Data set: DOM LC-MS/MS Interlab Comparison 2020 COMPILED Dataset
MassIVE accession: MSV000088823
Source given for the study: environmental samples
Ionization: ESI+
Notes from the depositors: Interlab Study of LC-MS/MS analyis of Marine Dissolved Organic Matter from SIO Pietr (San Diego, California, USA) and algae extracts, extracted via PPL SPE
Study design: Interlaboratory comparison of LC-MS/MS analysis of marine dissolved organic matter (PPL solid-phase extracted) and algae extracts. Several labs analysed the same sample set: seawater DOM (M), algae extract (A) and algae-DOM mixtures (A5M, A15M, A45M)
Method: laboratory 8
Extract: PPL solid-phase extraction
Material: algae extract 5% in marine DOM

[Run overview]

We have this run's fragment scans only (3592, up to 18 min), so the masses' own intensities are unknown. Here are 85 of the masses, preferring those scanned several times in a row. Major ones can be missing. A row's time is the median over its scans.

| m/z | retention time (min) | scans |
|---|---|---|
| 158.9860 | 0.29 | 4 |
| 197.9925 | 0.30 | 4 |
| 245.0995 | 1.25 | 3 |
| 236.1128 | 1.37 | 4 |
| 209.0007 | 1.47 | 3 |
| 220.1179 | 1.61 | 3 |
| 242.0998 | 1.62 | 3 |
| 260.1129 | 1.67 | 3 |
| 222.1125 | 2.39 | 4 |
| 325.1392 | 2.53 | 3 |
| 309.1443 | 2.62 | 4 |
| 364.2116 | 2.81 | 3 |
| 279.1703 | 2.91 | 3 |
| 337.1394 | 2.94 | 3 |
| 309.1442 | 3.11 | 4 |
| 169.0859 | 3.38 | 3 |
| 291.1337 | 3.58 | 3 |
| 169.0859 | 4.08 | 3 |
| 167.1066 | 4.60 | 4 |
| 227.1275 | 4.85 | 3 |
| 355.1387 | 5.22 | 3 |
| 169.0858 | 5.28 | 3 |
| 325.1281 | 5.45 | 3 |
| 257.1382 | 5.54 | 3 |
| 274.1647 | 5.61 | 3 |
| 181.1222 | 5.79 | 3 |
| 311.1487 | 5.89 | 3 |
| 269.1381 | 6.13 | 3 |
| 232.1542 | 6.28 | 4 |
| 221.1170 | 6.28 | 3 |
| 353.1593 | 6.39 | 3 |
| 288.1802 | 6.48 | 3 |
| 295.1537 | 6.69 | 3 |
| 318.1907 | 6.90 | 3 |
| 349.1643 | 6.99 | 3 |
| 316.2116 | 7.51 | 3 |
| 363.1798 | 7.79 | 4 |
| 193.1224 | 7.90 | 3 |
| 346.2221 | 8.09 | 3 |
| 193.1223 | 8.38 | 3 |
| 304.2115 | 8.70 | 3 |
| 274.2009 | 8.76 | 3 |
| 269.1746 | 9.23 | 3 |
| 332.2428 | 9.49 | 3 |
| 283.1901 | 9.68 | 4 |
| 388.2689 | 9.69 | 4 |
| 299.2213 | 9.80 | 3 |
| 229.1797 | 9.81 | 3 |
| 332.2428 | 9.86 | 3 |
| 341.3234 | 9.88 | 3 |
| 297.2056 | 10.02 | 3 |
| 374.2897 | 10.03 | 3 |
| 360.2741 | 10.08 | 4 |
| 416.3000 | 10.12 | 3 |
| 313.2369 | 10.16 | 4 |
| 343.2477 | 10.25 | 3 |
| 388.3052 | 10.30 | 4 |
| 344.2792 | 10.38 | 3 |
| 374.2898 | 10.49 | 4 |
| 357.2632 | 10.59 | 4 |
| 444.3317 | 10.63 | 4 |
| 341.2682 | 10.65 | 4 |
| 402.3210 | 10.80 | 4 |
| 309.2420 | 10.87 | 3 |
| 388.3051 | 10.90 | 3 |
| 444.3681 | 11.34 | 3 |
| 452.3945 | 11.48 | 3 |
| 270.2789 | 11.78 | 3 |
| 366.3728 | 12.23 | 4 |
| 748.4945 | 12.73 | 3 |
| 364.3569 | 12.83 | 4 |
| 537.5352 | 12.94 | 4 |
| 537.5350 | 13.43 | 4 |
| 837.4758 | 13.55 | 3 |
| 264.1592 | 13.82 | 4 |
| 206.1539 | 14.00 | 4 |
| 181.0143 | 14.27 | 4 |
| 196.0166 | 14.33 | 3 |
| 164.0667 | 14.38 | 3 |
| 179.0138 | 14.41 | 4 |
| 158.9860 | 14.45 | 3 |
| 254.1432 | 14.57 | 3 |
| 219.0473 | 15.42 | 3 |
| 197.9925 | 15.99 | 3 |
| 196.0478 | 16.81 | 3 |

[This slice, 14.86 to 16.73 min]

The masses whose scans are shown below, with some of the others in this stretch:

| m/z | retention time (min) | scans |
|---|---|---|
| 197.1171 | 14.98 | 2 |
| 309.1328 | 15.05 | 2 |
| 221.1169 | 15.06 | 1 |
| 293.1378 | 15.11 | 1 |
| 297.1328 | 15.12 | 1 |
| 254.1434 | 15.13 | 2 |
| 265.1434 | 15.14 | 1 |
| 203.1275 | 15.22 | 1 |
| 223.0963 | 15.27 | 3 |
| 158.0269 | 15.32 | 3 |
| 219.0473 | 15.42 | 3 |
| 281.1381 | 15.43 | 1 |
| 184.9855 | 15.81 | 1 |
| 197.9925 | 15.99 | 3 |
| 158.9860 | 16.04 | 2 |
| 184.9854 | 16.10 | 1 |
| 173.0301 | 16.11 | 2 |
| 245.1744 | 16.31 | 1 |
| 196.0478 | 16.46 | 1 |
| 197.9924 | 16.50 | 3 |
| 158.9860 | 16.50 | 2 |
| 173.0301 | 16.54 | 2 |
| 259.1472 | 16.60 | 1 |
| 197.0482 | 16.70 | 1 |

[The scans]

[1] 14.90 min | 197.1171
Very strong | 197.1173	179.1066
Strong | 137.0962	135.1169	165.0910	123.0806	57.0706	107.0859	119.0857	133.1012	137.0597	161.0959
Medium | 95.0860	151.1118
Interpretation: Ion formula C11H17O3+; adduct and structure open. (p = 1.00). Likely class: Benzofurans.
Fragment ions:
- 197.1173 = C11H17O3+ precursor
- 179.1066 = C11H15O2+
- 165.0910 = C10H13O2+
- 161.0959 = C11H13O+
- 151.1118 = C10H15O+
- 137.0962 = C9H13O+
- 137.0597 = C8H9O2+
- 135.1169 = C10H15+
- 133.1012 = C10H13+
- 123.0806 = C8H11O+
- 119.0857 = C9H11+
- 107.0859 = C8H11+
- 95.0860 = C7H11+
- 57.0706 = C4H9+

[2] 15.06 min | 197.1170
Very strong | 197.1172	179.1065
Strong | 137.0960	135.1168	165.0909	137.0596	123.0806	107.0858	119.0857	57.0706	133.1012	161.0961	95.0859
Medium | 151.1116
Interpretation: Ion formula C11H17O3+; adduct and structure open. (p = 1.00). Likely class: Benzofurans.
Fragment ions:
- 197.1172 = C11H17O3+ precursor
- 179.1065 = C11H15O2+
- 165.0909 = C10H13O2+
- 161.0961 = C11H13O+
- 151.1116 = C10H15O+
- 137.0960 = C9H13O+
- 137.0596 = C8H9O2+
- 135.1168 = C10H15+
- 133.1012 = C10H13+
- 123.0806 = C8H11O+
- 119.0857 = C9H11+
- 107.0858 = C8H11+
- 95.0859 = C7H11+
- 57.0706 = C4H9+

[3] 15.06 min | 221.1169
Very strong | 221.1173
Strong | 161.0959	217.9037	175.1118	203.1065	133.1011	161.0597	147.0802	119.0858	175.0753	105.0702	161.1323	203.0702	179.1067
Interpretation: Ion formula C13H17O3+; adduct and structure open. (p = 0.99).
Fragment ions:
- 221.1173 = C13H17O3+ precursor
- 203.1065 = C13H15O2+
- 179.1067 = C11H15O2+
- 175.1118 = C12H15O+
- 175.0753 = C11H11O2+
- 161.0959 = C11H13O+
- 161.0597 = C10H9O2+
- 147.0802 = C10H11O+
- 133.1011 = C10H13+
- 119.0858 = C9H11+
- 105.0702 = C8H9+

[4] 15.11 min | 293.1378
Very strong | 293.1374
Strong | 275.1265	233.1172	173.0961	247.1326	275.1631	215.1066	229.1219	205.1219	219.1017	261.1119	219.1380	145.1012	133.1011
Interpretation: Ion formula C16H21O5+; adduct and structure open. (p = 0.99).
Fragment ions:
- 293.1374 = C16H21O5+ precursor
- 261.1119 = C15H17O4+
- 247.1326 = C15H19O3+
- 233.1172 = C14H17O3+
- 229.1219 = C15H17O2+
- 219.1380 = C14H19O2+
- 219.1017 = C13H15O3+
- 215.1066 = C14H15O2+
- 205.1219 = C13H17O2+
- 173.0961 = C12H13O+
- 145.1012 = C11H13+
- 133.1011 = C10H13+

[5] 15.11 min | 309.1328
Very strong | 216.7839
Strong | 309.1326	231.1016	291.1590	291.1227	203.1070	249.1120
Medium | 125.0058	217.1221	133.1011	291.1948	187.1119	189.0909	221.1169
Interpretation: Ion formula probably C16H21O6+. (p = 0.89).
Chance of each structure for C16H20O6 [M+H]+:
- 0.15 4-[4-(2,6-dioxooxan-4-yl)cyclohexyl]oxane-2,6-dione, O=C1CC(C2CCC(C3CC(=O)OC(=O)C3)CC2)CC(=O)O1
- 0.85 not listed
Fragment ions:
- 309.1326 = C16H21O6+ precursor
- 291.1227 = C16H19O5+
- 249.1120 = C14H17O4+
- 231.1016 = C14H15O3+
- 221.1169 = C13H17O3+
- 217.1221 = C14H17O2+
- 203.1070 = C13H15O2+
- 189.0909 = C12H13O2+
- 187.1119 = C13H15O+
- 133.1011 = C10H13+

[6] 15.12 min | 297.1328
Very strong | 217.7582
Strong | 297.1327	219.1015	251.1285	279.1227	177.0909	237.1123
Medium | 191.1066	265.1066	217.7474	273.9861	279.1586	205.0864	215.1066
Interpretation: Ion formula C15H21O6+; adduct and structure open. (p = 0.97).
Chance of each structure for C15H20O6 [M+H]+:
- 0.19 Cyclocalopin A, CC1=CCC2(C(O)C1=O)C1C(C)COC(=O)C1OC2(C)O
- 0.81 not listed
Fragment ions:
- 297.1327 = C15H21O6+ precursor
- 279.1227 = C15H19O5+
- 265.1066 = C14H17O5+
- 251.1285 = C14H19O4+
- 237.1123 = C13H17O4+
- 219.1015 = C13H15O3+
- 215.1066 = C14H15O2+
- 205.0864 = C12H13O3+
- 191.1066 = C12H15O2+
- 177.0909 = C11H13O2+

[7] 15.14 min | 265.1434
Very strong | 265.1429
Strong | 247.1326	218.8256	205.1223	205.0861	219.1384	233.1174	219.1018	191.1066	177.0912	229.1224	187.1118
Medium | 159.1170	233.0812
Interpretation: Ion C15H21O4+, likely [M+H]+ of C15H20O4; structure open. (p = 0.84).
Chance of each structure for C15H22O5 [M+H-H2O]+:
- 0.12 artemisinin, CC1CCC2C(C)C(=O)OC3OC4(C)CCC1C32OO4
- 0.88 not listed
Fragment ions:
- 265.1429 = C15H21O4+ precursor
- 247.1326 = C15H19O3+
- 233.1174 = C14H17O3+
- 229.1224 = C15H17O2+
- 219.1384 = C14H19O2+
- 219.1018 = C13H15O3+
- 205.1223 = C13H17O2+
- 205.0861 = C12H13O3+
- 191.1066 = C12H15O2+
- 187.1118 = C13H15O+
- 177.0912 = C11H13O2+
- 159.1170 = C12H15+

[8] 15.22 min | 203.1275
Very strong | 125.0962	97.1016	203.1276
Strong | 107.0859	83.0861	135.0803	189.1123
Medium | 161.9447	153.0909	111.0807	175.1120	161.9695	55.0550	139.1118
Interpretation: Ion formula C10H19O4+; adduct and structure open. Possibly formed in the source. (p = 1.00).
Fragment ions:
- 203.1276 = C10H19O4+ precursor
- 189.1123 = C9H17O4+
- 153.0909 = C9H13O2+
- 139.1118 = C9H15O+
- 135.0803 = C9H11O+
- 125.0962 = C8H13O+
- 111.0807 = C7H11O+
- 107.0859 = C8H11+
- 97.1016 = C7H13+
- 83.0861 = C6H11+
- 55.0550 = C4H7+

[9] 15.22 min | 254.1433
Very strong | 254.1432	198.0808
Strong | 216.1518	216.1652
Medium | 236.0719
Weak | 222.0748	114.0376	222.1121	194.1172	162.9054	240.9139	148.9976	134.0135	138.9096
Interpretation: Best structure, with high confidence: Irgarol, CSc1nc(NC2CC2)nc(NC(C)(C)C)n1 (C11H19N5S, [M+H]+). (p = 1.00).
Chance of each structure for C11H19N5S [M+H]+:
- 1.00 Irgarol, CSc1nc(NC2CC2)nc(NC(C)(C)C)n1
- 0.00 not listed
Fragment ions:
- 254.1432 = C11H20N5S+ precursor
- 198.0808 = C7H12N5S+ (piece *Nc1nc(NC2CC2)nc(SC)n1)

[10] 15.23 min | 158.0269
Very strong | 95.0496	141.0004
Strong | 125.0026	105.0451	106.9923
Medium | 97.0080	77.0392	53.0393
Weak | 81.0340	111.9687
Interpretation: Ion formula C6H8NO2S+; adduct and structure open. (p = 1.00). Likely class: Benzene and substituted derivatives.
Fragment ions:
- 141.0004 = C6H5O2S+
- 95.0496 = C6H7O+
- 77.0392 = C6H5+
- 53.0393 = C4H5+

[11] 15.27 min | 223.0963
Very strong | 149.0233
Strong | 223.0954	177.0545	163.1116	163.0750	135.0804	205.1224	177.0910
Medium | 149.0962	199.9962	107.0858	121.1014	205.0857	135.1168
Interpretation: Ion formula C12H15O4+; adduct and structure open. (p = 1.00).
Fragment ions:
- 223.0954 = C12H15O4+ precursor
- 205.0857 = C12H13O3+
- 177.0910 = C11H13O2+
- 177.0545 = C10H9O3+
- 163.0750 = C10H11O2+
- 149.0962 = C10H13O+
- 149.0233 = C8H5O3+
- 135.1168 = C10H15+
- 135.0804 = C9H11O+
- 121.1014 = C9H13+
- 107.0858 = C8H11+

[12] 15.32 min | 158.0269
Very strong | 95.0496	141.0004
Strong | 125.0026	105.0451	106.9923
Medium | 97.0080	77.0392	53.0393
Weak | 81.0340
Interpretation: Ion formula C6H8NO2S+; adduct and structure open. (p = 1.00). Likely class: Benzene and substituted derivatives.
Fragment ions:
- 141.0004 = C6H5O2S+
- 95.0496 = C6H7O+
- 77.0392 = C6H5+
- 53.0393 = C4H5+

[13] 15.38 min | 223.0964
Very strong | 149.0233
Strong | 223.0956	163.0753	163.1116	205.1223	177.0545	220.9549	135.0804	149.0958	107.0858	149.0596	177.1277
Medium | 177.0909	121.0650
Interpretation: Ion formula C12H15O4+; adduct and structure open. (p = 1.00).
Fragment ions:
- 223.0956 = C12H15O4+ precursor
- 177.0909 = C11H13O2+
- 177.0545 = C10H9O3+
- 163.0753 = C10H11O2+
- 149.0958 = C10H13O+
- 149.0596 = C9H9O2+
- 149.0233 = C8H5O3+
- 135.0804 = C9H11O+
- 121.0650 = C8H9O+
- 107.0858 = C8H11+

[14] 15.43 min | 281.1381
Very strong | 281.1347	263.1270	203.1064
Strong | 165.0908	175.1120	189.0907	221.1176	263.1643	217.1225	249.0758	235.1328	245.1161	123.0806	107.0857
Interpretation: Neutral losses: CH2O2 to 235.1328, C2H4O2 to 221.1176, CH2O2 + H2O to 217.1225. Small ions: 123.0806 C8H11O+, 107.0857 C8H11+. No formula scored well. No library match.

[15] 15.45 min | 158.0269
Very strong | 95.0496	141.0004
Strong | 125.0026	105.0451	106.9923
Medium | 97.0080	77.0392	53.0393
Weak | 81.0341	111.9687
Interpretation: Ion formula C6H8NO2S+; adduct and structure open. (p = 1.00). Likely class: Benzene and substituted derivatives.
Fragment ions:
- 141.0004 = C6H5O2S+
- 95.0496 = C6H7O+
- 77.0392 = C6H5+
- 53.0393 = C4H5+

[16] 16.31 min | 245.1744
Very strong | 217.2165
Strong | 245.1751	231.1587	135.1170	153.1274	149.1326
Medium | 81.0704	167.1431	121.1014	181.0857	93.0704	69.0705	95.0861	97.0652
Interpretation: Ion formula probably C13H25O4+. (p = 0.86).
Fragment ions:
- 245.1751 = C13H25O4+ precursor
- 231.1587 = C12H23O4+
- 167.1431 = C11H19O+
- 153.1274 = C10H17O+
- 149.1326 = C11H17+
- 135.1170 = C10H15+
- 121.1014 = C9H13+
- 97.0652 = C6H9O+
- 95.0861 = C7H11+
- 93.0704 = C7H9+
- 81.0704 = C6H9+
- 69.0705 = C5H9+

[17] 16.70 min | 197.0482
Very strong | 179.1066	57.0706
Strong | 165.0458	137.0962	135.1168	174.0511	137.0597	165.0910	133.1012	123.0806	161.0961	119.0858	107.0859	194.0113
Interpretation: No formula scored well. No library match.

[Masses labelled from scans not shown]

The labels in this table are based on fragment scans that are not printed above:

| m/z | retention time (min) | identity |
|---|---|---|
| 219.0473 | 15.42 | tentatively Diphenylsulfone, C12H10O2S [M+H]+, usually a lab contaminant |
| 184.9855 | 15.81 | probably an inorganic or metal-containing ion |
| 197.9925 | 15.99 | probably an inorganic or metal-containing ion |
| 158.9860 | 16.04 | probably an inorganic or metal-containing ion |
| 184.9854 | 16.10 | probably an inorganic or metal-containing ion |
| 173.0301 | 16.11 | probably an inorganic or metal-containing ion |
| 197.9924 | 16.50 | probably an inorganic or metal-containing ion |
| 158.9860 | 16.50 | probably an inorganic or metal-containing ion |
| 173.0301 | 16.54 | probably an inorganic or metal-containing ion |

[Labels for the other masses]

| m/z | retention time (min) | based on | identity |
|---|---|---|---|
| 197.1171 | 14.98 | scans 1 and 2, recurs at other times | C11H17O3+ (perhaps background, or a peak's tail) |
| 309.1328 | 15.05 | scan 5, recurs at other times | tentatively C16H21O6+ (perhaps background, or a peak's tail) |
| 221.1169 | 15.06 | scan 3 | C13H17O3+ |
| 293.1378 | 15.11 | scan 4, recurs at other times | C16H21O5+ (perhaps background, or a peak's tail) |
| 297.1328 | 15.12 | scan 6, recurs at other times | C15H21O6+ (perhaps background, or a peak's tail) |
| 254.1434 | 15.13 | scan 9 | Irgarol, C11H19N5S [M+H]+ |
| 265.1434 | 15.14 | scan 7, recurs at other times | probably C15H20O4 [M+H]+ (perhaps background, or a peak's tail) |
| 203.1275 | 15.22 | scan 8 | C10H19O4+ |
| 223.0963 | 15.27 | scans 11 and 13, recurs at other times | C12H15O4+ (perhaps background, or a peak's tail) |
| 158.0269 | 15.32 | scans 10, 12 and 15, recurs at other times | C6H8NO2S+ (perhaps background, or a peak's tail) |
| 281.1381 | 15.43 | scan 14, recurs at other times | unassigned (perhaps background, or a peak's tail) |
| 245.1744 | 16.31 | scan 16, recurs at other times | tentatively C13H25O4+ (perhaps background, or a peak's tail) |
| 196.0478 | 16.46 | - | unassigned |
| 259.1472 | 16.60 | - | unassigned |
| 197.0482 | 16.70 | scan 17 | unassigned |